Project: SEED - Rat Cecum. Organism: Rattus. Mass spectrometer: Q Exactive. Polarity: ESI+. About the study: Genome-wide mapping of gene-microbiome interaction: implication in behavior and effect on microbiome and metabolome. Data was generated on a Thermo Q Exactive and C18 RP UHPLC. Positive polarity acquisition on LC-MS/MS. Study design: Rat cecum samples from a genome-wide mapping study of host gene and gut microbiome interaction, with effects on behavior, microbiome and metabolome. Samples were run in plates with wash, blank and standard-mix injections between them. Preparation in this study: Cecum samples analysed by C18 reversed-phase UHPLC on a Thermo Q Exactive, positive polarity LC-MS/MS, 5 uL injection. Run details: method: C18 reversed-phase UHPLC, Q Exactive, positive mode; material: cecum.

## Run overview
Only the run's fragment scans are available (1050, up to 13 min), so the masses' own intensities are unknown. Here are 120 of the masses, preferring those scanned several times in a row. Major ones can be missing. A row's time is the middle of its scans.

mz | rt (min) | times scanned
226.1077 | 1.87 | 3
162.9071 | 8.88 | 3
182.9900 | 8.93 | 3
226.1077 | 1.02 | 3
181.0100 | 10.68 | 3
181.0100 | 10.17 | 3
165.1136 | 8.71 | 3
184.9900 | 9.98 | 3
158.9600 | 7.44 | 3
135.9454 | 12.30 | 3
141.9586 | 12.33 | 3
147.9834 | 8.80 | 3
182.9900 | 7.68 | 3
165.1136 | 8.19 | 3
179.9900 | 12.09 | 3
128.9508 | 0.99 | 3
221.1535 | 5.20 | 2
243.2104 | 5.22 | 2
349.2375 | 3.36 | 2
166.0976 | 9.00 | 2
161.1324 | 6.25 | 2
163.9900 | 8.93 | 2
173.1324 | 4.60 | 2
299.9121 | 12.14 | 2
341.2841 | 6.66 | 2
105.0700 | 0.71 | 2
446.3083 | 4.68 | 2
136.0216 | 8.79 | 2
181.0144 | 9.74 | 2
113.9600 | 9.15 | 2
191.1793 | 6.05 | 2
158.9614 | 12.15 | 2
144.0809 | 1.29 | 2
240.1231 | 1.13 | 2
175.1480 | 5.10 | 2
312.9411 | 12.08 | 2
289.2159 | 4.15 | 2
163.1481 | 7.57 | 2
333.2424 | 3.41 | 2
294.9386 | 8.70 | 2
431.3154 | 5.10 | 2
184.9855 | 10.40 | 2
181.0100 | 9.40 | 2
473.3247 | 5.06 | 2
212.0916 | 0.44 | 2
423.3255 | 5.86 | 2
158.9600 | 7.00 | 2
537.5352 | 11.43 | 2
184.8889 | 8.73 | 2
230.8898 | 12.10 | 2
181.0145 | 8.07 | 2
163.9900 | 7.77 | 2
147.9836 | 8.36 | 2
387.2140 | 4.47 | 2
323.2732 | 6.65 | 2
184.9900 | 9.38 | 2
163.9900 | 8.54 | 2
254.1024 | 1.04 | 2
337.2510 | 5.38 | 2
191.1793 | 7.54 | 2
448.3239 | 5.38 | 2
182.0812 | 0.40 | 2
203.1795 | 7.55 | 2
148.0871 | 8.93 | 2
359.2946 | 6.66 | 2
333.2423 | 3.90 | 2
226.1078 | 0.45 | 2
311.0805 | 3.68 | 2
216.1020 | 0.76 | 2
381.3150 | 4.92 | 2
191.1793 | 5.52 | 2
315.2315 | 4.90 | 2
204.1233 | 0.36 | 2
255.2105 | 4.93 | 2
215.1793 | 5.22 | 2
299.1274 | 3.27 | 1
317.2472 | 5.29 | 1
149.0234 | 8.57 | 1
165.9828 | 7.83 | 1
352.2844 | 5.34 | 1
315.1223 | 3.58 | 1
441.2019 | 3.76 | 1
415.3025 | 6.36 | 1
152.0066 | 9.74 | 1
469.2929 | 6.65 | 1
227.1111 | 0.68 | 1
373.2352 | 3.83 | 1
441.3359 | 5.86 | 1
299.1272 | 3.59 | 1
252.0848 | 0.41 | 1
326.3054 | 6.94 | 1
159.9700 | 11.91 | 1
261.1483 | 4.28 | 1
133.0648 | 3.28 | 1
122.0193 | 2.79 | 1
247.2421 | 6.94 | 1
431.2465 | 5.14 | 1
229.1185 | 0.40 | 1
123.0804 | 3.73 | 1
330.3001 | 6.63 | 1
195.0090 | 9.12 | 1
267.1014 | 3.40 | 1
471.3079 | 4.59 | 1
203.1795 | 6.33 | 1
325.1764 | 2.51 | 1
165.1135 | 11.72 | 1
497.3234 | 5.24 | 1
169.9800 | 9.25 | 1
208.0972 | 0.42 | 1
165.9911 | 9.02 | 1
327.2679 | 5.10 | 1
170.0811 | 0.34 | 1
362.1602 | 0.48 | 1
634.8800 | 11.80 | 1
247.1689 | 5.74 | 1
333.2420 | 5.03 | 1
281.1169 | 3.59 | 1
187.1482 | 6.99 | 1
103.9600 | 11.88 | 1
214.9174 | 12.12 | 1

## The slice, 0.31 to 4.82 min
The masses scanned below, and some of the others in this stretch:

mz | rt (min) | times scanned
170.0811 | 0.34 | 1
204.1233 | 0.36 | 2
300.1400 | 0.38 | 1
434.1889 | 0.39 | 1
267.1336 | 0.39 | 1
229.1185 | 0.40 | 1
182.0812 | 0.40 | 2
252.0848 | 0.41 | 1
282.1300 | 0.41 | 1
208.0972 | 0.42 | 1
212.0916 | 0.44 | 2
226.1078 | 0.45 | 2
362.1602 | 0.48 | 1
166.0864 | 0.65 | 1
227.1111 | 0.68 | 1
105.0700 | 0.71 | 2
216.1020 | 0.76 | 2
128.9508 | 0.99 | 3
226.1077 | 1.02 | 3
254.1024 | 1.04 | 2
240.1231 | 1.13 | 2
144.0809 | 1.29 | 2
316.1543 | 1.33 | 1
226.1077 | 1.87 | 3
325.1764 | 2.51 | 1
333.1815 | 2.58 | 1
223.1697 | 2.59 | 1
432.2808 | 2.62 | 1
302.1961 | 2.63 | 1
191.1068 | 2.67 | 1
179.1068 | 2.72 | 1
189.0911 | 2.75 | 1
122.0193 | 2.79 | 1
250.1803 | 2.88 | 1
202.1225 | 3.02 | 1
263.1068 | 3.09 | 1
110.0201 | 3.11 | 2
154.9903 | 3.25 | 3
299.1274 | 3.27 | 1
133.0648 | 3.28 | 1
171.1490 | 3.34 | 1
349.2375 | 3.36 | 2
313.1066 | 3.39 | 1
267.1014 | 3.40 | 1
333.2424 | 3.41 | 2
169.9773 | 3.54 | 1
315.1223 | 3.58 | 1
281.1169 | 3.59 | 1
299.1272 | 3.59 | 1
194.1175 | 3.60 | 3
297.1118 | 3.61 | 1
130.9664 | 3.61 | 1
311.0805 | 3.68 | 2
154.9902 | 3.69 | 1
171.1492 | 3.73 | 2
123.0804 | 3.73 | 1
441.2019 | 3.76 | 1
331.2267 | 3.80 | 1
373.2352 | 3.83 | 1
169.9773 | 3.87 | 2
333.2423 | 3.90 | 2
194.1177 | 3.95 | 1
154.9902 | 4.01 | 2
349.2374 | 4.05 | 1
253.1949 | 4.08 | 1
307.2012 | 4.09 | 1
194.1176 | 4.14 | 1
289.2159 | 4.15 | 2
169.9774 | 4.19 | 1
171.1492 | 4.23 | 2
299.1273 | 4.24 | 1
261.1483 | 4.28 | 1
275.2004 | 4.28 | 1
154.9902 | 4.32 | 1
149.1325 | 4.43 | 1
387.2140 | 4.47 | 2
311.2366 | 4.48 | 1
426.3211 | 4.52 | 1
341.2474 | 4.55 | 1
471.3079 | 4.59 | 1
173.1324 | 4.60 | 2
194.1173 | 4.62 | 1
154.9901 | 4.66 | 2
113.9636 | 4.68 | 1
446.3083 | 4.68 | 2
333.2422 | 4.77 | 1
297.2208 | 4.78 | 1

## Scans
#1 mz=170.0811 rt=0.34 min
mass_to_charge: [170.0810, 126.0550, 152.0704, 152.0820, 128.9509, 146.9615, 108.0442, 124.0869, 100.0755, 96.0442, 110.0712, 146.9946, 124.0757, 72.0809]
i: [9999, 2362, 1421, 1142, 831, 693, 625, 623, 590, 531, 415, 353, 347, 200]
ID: Ion formula C8H12NO3+; adduct and structure open.
Annotated peaks: 72.0809 = C4H10N+ loss of C4H2O3; 96.0442 = C5H6NO+ loss of C3H6O2; 100.0755 = C5H10NO+ loss of C3H2O2; 108.0442 = C6H6NO+ loss of C2H6O2; 124.0757 = C7H10NO+ loss of CH2O2; 126.0550 = C6H8NO2+ loss of C2H4O; 152.0704 = C8H10NO2+ loss of H2O; 170.0810 = C8H12NO3+ (precursor)

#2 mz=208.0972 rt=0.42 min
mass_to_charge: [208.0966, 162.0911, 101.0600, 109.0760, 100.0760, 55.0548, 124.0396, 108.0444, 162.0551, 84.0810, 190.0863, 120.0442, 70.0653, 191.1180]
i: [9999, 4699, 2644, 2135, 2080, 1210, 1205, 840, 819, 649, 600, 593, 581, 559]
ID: Ion formula C11H14NO3+; adduct and structure open.
Annotated peaks: 55.0548 = C4H7+; 70.0653 = C4H8N+; 84.0810 = C5H10N+; 100.0760 = C5H10NO+; 101.0600 = C5H9O2+; 108.0444 = C6H6NO+; 120.0442 = C7H6NO+ loss of C4H8O2; 124.0396 = C6H6NO2+ loss of C5H8O; 162.0551 = C9H8NO2+ loss of C2H6O; 162.0911 = C10H12NO+ loss of CH2O2; 190.0863 = C11H12NO2+ loss of H2O; 208.0966 = C11H14NO3+ (precursor)

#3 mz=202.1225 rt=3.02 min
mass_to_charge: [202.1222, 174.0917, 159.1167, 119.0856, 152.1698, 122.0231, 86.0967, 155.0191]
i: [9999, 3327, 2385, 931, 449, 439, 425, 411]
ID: Ion formula probably C13H16NO+.
Annotated peaks: 86.0967 = C5H12N+; 119.0856 = C9H11+ loss of C4H5NO; 159.1167 = C12H15+ loss of HNCO; 174.0917 = C11H12NO+ loss of C2H4; 202.1222 = C13H16NO+ (precursor)

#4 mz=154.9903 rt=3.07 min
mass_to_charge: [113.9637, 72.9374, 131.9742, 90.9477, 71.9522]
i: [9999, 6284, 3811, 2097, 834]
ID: Likely inorganic or metal-containing ion.

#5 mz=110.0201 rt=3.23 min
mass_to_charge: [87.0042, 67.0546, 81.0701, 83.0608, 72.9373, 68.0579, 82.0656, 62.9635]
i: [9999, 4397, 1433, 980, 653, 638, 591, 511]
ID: Likely inorganic or metal-containing ion. A better scan would help confirm this.

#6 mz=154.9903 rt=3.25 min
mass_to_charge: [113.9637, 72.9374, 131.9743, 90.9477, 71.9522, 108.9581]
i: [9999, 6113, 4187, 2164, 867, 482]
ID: Likely inorganic or metal-containing ion.

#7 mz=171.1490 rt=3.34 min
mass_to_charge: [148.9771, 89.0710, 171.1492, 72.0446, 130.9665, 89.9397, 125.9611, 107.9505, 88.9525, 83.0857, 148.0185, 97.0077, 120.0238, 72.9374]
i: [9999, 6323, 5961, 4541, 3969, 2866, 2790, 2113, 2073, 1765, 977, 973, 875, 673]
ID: Ion formula probably C9H19N2O+. Much of the strong signal is not assigned to this ion.

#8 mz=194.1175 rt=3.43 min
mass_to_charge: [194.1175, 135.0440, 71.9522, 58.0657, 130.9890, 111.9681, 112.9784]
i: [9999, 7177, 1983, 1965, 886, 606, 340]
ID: C11H16NO2+; most likely C11H16NO2 as [M]+. No structure assigned.
Annotated peaks: 58.0657 = C3H8N+; 135.0440 = C8H7O2+ loss of C3H9N; 194.1175 = C11H16NO2+ (precursor)
Chance of each structure for C11H16NO2 [M]+: (4-carboxyphenyl)methyl-trimethylazanium, C[N+](C)(C)Cc1ccc(C(=O)O)cc1, p=0.48; (3-carboxyphenyl)methyl-trimethylazanium, C[N+](C)(C)Cc1cccc(C(=O)O)c1, p=0.03; none of these, p=0.49

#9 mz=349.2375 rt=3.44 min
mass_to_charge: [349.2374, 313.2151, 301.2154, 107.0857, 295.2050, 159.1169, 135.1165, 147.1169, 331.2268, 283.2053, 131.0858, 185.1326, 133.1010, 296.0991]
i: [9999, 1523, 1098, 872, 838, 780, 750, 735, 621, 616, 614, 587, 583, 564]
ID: [M+H]+ of C21H32O4; best candidate, uncertain: Alfadolone, CC12CC(=O)C3C(CCC4CC(O)CCC43C)C1CCC2C(=O)CO. Class: Steroids and steroid derivatives.
Annotated peaks: 107.0857 = C8H11+; 131.0858 = C10H11+; 133.1010 = C10H13+; 135.1165 = C10H15+; 147.1169 = C11H15+; 159.1169 = C12H15+; 185.1326 = C14H17+; 283.2053 = C20H27O+; 295.2050 = C21H27O+ loss of 3 H2O; 301.2154 = C20H29O2+ loss of CH4O2; 313.2151 = C21H29O2+ loss of 2 H2O; 331.2268 = C21H31O3+ loss of H2O; 349.2374 = C21H33O4+ (precursor)
Chance of each structure for C21H32O4 [M+H]+: Alfadolone, CC12CC(=O)C3C(CCC4CC(O)CCC43C)C1CCC2C(=O)CO, p=0.60; CC(=O)C1(O)CCC2C3CCC4CC(O)CCC4(C)C3C(=O)CC21C, p=0.07; CC12CCCCC1CCC1C2C2CC3(C(O)O2)C(C(=O)CO)CCC13, p=0.05; CC12CCC(O)CC1CCC1C2C(=O)CC2(C)C1CCC(=O)C2(C)O, p=0.04; none of these, p=0.24

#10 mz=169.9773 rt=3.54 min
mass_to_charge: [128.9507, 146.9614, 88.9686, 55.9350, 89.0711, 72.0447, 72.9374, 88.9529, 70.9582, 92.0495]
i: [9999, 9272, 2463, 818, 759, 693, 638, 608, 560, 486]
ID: Likely inorganic or metal-containing ion.

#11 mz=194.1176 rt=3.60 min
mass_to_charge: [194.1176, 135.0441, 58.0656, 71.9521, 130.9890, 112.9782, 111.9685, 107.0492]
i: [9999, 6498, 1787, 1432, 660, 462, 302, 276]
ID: C11H16NO2+; most likely C11H16NO2 as [M]+. No structure assigned.
Annotated peaks: 58.0656 = C3H8N+; 107.0492 = C7H7O+ loss of C4H9NO; 135.0441 = C8H7O2+ loss of C3H9N; 194.1176 = C11H16NO2+ (precursor)
Chance of each structure for C11H16NO2 [M]+: (4-carboxyphenyl)methyl-trimethylazanium, C[N+](C)(C)Cc1ccc(C(=O)O)cc1, p=0.48; (3-carboxyphenyl)methyl-trimethylazanium, C[N+](C)(C)Cc1cccc(C(=O)O)c1, p=0.03; none of these, p=0.49

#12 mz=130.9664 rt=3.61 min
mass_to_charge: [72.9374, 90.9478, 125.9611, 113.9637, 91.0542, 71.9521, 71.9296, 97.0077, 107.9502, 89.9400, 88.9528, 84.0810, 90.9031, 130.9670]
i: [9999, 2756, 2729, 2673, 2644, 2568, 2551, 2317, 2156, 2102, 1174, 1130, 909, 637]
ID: Likely inorganic or metal-containing ion.

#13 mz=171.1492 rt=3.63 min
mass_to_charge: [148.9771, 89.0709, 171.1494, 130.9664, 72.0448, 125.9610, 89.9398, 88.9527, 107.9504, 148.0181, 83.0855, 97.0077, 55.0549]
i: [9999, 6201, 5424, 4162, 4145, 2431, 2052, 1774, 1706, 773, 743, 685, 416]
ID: Ion formula probably C9H19N2O+. Much of the strong signal is not assigned to this ion.

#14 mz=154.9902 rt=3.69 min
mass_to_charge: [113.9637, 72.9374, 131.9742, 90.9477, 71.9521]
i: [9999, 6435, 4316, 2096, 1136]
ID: Likely inorganic or metal-containing ion.

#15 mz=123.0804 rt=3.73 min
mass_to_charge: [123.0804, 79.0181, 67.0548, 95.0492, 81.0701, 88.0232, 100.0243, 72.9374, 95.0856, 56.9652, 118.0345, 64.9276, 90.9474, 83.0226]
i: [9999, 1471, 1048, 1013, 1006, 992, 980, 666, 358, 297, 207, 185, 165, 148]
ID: C8H11O+; most likely C8H10O as [M+H]+. No structure assigned.
Annotated peaks: 67.0548 = C5H7+ loss of C3H4O; 79.0181 = C5H3O+ loss of C3H8; 81.0701 = C6H9+ loss of C2H2O; 95.0492 = C6H7O+ loss of C2H4; 95.0856 = C7H11+ loss of CO; 123.0804 = C8H11O+ (precursor)

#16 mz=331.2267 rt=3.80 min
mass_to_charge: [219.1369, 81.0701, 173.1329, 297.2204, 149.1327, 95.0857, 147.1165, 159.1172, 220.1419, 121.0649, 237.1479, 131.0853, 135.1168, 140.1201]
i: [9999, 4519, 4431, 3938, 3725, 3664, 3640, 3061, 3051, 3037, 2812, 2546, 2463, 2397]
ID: Ion formula C21H31O3+; adduct and structure open. Class: Steroids and steroid derivatives.
Annotated peaks: 81.0701 = C6H9+; 95.0857 = C7H11+; 121.0649 = C8H9O+; 131.0853 = C10H11+; 135.1168 = C10H15+; 147.1165 = C11H15+; 149.1327 = C11H17+; 159.1172 = C12H15+; 173.1329 = C13H17+; 237.1479 = C14H21O3+ loss of C7H10
Chance of each structure for C21H30O3 [M+H]+: Bezisterim, C#CC1(O)CCC2C3C(O)C=C4CC(O)CCC4(C)C3CCC21C, p=0.23; Dehydroepiandrosterone acetate, CC(=O)OC1CCC2(C)C(=CCC3C4CCC(=O)C4(C)CCC32)C1, p=0.08; CC(=O)C1=CC=C2C3CCC4CC(O)CCC4(C)C3CC(O)C12C, p=0.07; CC(=O)C1=C(C)CC2C3CC=C4OC(O)CCC4(C)C3CCC12C, p=0.04; none of these, p=0.58

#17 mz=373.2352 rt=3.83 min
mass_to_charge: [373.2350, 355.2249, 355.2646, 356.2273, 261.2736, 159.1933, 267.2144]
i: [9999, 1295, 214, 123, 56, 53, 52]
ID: C21H34NaO4+; most likely C21H34O4 as [M+Na]+. No structure assigned.
Annotated peaks: 355.2249 = C21H32NaO3+ loss of H2O; 373.2350 = C21H34NaO4+ (precursor)

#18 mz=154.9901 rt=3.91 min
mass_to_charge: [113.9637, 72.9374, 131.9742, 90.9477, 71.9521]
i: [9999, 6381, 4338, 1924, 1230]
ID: Likely inorganic or metal-containing ion.

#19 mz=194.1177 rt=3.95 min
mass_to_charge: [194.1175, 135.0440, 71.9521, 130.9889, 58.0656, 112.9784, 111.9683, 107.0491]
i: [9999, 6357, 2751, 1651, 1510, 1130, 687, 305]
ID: C11H16NO2+; most likely C11H16NO2 as [M]+. No structure assigned.
Annotated peaks: 58.0656 = C3H8N+; 107.0491 = C7H7O+ loss of C4H9NO; 135.0440 = C8H7O2+ loss of C3H9N; 194.1175 = C11H16NO2+ (precursor)
Chance of each structure for C11H16NO2 [M]+: (4-carboxyphenyl)methyl-trimethylazanium, C[N+](C)(C)Cc1ccc(C(=O)O)cc1, p=0.48; (3-carboxyphenyl)methyl-trimethylazanium, C[N+](C)(C)Cc1cccc(C(=O)O)c1, p=0.03; none of these, p=0.49

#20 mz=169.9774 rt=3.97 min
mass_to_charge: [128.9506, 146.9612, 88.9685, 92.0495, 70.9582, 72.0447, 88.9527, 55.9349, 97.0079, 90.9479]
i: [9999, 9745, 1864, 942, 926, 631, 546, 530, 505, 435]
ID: Likely inorganic or metal-containing ion.

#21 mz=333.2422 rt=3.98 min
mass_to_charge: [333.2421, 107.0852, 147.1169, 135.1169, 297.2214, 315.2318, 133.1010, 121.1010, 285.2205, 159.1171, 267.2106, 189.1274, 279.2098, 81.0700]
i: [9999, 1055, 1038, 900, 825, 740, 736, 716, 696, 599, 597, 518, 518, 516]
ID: Tentatively Alfaxalone, CC(=O)C1CCC2C3CCC4CC(O)CCC4(C)C3C(=O)CC12C or a related isomer (C21H32O3, [M+H]+). Class: Steroids and steroid derivatives.
Annotated peaks: 81.0700 = C6H9+; 107.0852 = C8H11+; 121.1010 = C9H13+; 133.1010 = C10H13+; 135.1169 = C10H15+; 147.1169 = C11H15+; 159.1171 = C12H15+; 189.1274 = C13H17O+; 267.2106 = C20H27+; 279.2098 = C21H27+ loss of 3 H2O; 285.2205 = C20H29O+ loss of CH4O2; 297.2214 = C21H29O+ loss of 2 H2O; 315.2318 = C21H31O2+ loss of H2O; 333.2421 = C21H33O3+ (precursor)
Chance of each structure for C21H32O3 [M+H]+: Alfaxalone, CC(=O)C1CCC2C3CCC4CC(O)CCC4(C)C3C(=O)CC12C, p=0.47; CC(=O)C1CCC2C3CCC4CC(O)CCC4(C)C3C3OC3C12C, p=0.06; none of these, p=0.47

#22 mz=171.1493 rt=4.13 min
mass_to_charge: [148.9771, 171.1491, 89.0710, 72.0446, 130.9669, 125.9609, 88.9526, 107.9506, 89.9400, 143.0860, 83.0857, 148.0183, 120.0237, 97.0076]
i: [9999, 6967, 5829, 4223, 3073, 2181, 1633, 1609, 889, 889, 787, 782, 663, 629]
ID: Ion formula probably C9H19N2O+.

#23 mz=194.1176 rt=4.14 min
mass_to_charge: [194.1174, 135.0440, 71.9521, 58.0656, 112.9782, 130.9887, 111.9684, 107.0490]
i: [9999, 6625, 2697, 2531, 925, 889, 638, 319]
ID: C11H16NO2+; most likely C11H16NO2 as [M]+. No structure assigned.
Annotated peaks: 58.0656 = C3H8N+; 107.0490 = C7H7O+ loss of C4H9NO; 135.0440 = C8H7O2+ loss of C3H9N; 194.1174 = C11H16NO2+ (precursor)
Chance of each structure for C11H16NO2 [M]+: (4-carboxyphenyl)methyl-trimethylazanium, C[N+](C)(C)Cc1ccc(C(=O)O)cc1, p=0.48; (3-carboxyphenyl)methyl-trimethylazanium, C[N+](C)(C)Cc1cccc(C(=O)O)c1, p=0.03; none of these, p=0.49

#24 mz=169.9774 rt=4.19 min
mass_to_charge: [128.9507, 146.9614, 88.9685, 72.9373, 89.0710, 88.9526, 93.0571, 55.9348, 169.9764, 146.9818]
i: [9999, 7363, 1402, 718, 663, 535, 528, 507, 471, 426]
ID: Likely inorganic or metal-containing ion.

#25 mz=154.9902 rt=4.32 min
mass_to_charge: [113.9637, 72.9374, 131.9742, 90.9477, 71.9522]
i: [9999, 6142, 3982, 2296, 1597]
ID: Likely inorganic or metal-containing ion.

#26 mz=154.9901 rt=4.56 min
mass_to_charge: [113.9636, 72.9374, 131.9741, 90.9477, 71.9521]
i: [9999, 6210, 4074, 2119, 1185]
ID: Likely inorganic or metal-containing ion.

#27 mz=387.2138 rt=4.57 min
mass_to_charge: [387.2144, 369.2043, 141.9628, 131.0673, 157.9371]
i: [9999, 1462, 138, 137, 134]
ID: Ion formula C21H32NaO5+; adduct and structure open.
Annotated peaks: 369.2043 = C21H30NaO4+ loss of H2O; 387.2144 = C21H32NaO5+ (precursor)

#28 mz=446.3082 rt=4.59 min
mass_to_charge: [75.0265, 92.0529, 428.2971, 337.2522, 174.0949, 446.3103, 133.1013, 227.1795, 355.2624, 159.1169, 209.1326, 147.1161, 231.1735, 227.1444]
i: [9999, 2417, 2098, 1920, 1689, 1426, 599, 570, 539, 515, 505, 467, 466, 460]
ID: [M+H-2H2O]+ of C27H47NO4S; best candidate, uncertain: CSCCNC(=O)CCC(C)C1CCC2C3C(O)CC4CC(O)CCC4(C)C3CC(O)C12C.
Annotated peaks: 75.0265 = C3H7S+; 92.0529 = C3H10NS+; 133.1013 = C10H13+; 147.1161 = C11H15+; 159.1169 = C12H15+; 174.0949 = C8H16NOS+; 209.1326 = C16H17+; 227.1795 = C17H23+; 231.1735 = C16H23O+; 337.2522 = C24H33O+; 355.2624 = C24H35O2+ loss of C3H9NS; 428.2971 = C27H42NOS+ loss of H2O; 446.3103 = C27H44NO2S+ (precursor)
Chance of each structure for C27H47NO4S [M+H-2H2O]+: CSCCNC(=O)CCC(C)C1CCC2C3C(O)CC4CC(O)CCC4(C)C3CC(O)C12C, p=0.63; none of these, p=0.37

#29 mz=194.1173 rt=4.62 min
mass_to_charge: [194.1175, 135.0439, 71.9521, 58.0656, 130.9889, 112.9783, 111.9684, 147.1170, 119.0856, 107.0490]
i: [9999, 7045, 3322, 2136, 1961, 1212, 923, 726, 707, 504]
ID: C11H16NO2+; most likely C11H16NO2 as [M]+. No structure assigned.
Annotated peaks: 58.0656 = C3H8N+; 107.0490 = C7H7O+ loss of C4H9NO; 119.0856 = C9H11+ loss of C2H5NO2; 135.0439 = C8H7O2+ loss of C3H9N; 194.1175 = C11H16NO2+ (precursor)
Chance of each structure for C11H16NO2 [M]+: (4-carboxyphenyl)methyl-trimethylazanium, C[N+](C)(C)Cc1ccc(C(=O)O)cc1, p=0.48; (3-carboxyphenyl)methyl-trimethylazanium, C[N+](C)(C)Cc1cccc(C(=O)O)c1, p=0.03; none of these, p=0.49

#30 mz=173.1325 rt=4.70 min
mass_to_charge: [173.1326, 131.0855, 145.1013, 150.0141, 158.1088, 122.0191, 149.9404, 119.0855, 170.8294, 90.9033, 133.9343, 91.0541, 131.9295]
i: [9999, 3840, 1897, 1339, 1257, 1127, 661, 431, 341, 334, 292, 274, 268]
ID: Ion formula C13H17+; adduct and structure open.
Annotated peaks: 91.0541 = C7H7+ loss of C6H10; 119.0855 = C9H11+ loss of C4H6; 131.0855 = C10H11+ loss of C3H6; 145.1013 = C11H13+ loss of C2H4; 158.1088 = C12H14+•; 173.1326 = C13H17+ (precursor)
Chance of each structure: 4,6,7-trimethyl-1,2,3,4-tetrahydronaphthalen-1-ol, Cc1cc2c(cc1C)C(O)CCC2C as [M+H-H2O]+, p=0.10; 2,2,4,7-tetramethyl-1,3-dihydroinden-1-ol, Cc1ccc(C)c2c1CC(C)(C)C2O as [M+H-H2O]+, p=0.04; 1,1,6-Trimethyl-1,2-dihydronaphthalene, Cc1ccc2c(c1)C=CCC2(C)C as [M+H]+, p=0.03; none of these, p=0.83

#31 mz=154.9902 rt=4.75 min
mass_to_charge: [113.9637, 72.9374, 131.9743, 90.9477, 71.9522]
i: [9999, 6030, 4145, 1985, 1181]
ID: Likely inorganic or metal-containing ion.

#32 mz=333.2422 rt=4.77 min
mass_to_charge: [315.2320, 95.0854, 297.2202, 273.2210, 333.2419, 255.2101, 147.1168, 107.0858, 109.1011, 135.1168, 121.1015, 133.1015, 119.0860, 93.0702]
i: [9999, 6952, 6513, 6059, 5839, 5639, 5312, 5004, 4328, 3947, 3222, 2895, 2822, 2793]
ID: C21H33O3+; most likely C21H32O3 as [M+H]+. No structure assigned.
Annotated peaks: 93.0702 = C7H9+; 95.0854 = C7H11+; 107.0858 = C8H11+; 109.1011 = C8H13+; 119.0860 = C9H11+; 121.1015 = C9H13+; 133.1015 = C10H13+; 135.1168 = C10H15+; 147.1168 = C11H15+; 255.2101 = C19H27+ loss of C2H6O3; 273.2210 = C19H29O+ loss of C2H4O2; 297.2202 = C21H29O+ loss of 2 H2O; 315.2320 = C21H31O2+ loss of H2O; 333.2419 = C21H33O3+ (precursor)
Chance of each structure for C21H32O3 [M+H]+: Alfaxalone, CC(=O)C1CCC2C3CCC4CC(O)CCC4(C)C3C(=O)CC12C, p=0.24; CC(=O)C1CCC2C3CCC4CCC(O)CC4(C)C3C(=O)CC12C, p=0.06; CC(=O)C1CCC2C3CCC4CCCC(O)C4(C)C3C(=O)CC12C, p=0.05; CC(=O)C1CCC2C3CCC4CC(O)C(=O)CC4(C)C3CCC12C, p=0.05; CC(=O)C1CCC2(C)C(CCC3C4CCC(=O)OC4(C)CCC32)C1 (in silico), p=0.03; none of these, p=0.57

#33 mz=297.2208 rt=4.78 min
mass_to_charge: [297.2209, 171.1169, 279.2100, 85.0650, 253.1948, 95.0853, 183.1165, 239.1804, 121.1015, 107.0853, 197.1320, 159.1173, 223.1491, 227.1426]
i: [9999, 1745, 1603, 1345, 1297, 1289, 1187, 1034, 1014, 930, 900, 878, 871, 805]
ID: Comes out with scan 32, and the two masses fit one molecule, C21H32O3, as [M+H]+ there and [M+H-2H2O]+ here. So this ion is probably C21H29O+.
Annotated peaks: 85.0650 = C5H9O+; 95.0853 = C7H11+; 107.0853 = C8H11+; 121.1015 = C9H13+; 159.1173 = C12H15+; 171.1169 = C13H15+; 183.1165 = C14H15+; 197.1320 = C15H17+; 223.1491 = C17H19+ loss of C4H10O; 227.1426 = C16H19O+ loss of C5H10; 239.1804 = C18H23+ loss of C3H6O; 253.1948 = C19H25+ loss of C2H4O; 279.2100 = C21H27+ loss of H2O; 297.2209 = C21H29O+ (precursor)

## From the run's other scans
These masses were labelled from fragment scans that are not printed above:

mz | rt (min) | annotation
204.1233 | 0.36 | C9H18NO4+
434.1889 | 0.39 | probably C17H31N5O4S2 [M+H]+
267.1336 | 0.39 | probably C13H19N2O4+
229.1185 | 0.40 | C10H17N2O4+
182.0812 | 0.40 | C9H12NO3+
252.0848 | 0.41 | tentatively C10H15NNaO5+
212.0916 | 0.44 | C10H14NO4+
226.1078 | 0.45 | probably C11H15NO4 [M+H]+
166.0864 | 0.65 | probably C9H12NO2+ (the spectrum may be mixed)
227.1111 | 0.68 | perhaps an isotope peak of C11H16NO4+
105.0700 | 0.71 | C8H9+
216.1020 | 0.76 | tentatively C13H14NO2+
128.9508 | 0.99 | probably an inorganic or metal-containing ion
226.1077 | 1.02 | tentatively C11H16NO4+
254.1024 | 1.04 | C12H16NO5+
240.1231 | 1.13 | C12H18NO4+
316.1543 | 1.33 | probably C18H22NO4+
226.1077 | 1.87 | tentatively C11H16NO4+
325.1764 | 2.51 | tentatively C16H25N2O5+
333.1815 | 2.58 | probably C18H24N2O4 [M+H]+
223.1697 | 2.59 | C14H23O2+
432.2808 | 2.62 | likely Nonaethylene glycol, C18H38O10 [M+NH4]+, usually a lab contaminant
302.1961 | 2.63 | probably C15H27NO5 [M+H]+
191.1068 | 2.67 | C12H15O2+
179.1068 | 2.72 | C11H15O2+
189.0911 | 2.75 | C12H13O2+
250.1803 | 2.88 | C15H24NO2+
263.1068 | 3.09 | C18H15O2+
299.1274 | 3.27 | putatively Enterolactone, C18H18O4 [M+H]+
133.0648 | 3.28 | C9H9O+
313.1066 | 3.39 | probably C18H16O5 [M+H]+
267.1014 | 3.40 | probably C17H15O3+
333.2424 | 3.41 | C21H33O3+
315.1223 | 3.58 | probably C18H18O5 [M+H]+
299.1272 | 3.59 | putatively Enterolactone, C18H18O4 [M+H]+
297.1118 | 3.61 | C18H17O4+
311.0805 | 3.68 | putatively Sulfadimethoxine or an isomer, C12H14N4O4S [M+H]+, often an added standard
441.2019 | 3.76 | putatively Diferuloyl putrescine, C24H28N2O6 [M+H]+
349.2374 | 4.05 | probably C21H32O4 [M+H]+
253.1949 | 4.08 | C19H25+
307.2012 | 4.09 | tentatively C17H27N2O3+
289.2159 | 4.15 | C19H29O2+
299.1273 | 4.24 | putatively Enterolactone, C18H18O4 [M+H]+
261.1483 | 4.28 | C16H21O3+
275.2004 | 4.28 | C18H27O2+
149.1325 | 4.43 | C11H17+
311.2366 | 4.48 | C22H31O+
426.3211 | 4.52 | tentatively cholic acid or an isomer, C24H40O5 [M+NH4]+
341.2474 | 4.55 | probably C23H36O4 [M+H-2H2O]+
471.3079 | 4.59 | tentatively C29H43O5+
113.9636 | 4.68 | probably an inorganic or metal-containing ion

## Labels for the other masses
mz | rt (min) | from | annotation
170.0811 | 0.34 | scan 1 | C8H12NO3+
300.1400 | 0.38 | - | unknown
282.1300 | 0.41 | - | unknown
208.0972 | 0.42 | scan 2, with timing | probably [M+H-H2O]+ of the molecule that gives 226.1078 (C11H15NO4)
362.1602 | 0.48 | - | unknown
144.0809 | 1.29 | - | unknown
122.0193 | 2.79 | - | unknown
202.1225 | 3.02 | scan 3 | tentatively C13H16NO+
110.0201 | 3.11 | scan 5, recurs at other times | probably an inorganic or metal-containing ion (perhaps background, or a peak's tail)
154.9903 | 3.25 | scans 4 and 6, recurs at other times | probably an inorganic or metal-containing ion (perhaps background, or a peak's tail)
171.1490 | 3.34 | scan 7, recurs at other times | tentatively C9H19N2O+ (the spectrum may be mixed) (perhaps background, or a peak's tail)
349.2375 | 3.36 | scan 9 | tentatively Alfadolone, C21H32O4 [M+H]+
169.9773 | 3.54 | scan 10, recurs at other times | probably an inorganic or metal-containing ion (perhaps background, or a peak's tail)
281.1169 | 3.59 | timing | probably [M+H-H2O]+ of the molecule that gives 299.1272 (putatively Enterolactone)
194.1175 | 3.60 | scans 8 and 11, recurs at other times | probably C11H16NO2 [M]+ (perhaps background, or a peak's tail)
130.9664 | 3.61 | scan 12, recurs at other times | probably an inorganic or metal-containing ion (perhaps background, or a peak's tail)
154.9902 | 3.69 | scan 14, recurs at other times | probably an inorganic or metal-containing ion (perhaps background, or a peak's tail)
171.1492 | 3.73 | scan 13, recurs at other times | tentatively C9H19N2O+ (the spectrum may be mixed) (perhaps background, or a peak's tail)
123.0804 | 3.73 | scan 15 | probably C8H10O [M+H]+
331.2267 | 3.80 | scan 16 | C21H31O3+
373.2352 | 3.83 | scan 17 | probably C21H34O4 [M+Na]+
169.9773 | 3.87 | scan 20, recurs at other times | probably an inorganic or metal-containing ion (perhaps background, or a peak's tail)
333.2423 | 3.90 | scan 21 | tentatively Alfaxalone or an isomer, C21H32O3 [M+H]+
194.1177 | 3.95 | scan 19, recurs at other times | probably C11H16NO2 [M]+ (perhaps background, or a peak's tail)
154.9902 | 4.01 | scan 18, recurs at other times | probably an inorganic or metal-containing ion (perhaps background, or a peak's tail)
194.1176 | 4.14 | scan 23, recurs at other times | probably C11H16NO2 [M]+ (perhaps background, or a peak's tail)
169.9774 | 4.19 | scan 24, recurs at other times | probably an inorganic or metal-containing ion (perhaps background, or a peak's tail)
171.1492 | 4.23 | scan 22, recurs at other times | tentatively C9H19N2O+ (perhaps background, or a peak's tail)
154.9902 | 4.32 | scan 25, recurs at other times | probably an inorganic or metal-containing ion (perhaps background, or a peak's tail)
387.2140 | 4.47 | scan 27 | C21H32NaO5+
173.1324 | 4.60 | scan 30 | C13H17+
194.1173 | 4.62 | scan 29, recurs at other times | probably C11H16NO2 [M]+ (perhaps background, or a peak's tail)
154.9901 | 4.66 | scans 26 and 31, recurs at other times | probably an inorganic or metal-containing ion (perhaps background, or a peak's tail)
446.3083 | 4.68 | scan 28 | tentatively CSCCNC(=O)CCC(C)C1CCC2C3C(O)CC4CC(O)CCC4(C)C3CC(O)C12C, C27H47NO4S [M+H-2H2O]+
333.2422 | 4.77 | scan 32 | probably C21H32O3 [M+H]+
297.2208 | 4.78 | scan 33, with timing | probably [M+H-2H2O]+ of the molecule that gives 333.2422 (C21H32O3)

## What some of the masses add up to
- At 0.45 min, 2 masses probably come from one molecule, C11H15NO4: 226.1078 [M+H]+ and 208.0972 [M+H-H2O]+.
- At 3.59 min, 2 masses probably come from one molecule, putatively Enterolactone (C18H18O4): 299.1272 [M+H]+ and 281.1169 [M+H-H2O]+.
- At 4.77 min, 2 masses probably come from one molecule, C21H32O3: 333.2422 [M+H]+ and 297.2208 [M+H-2H2O]+.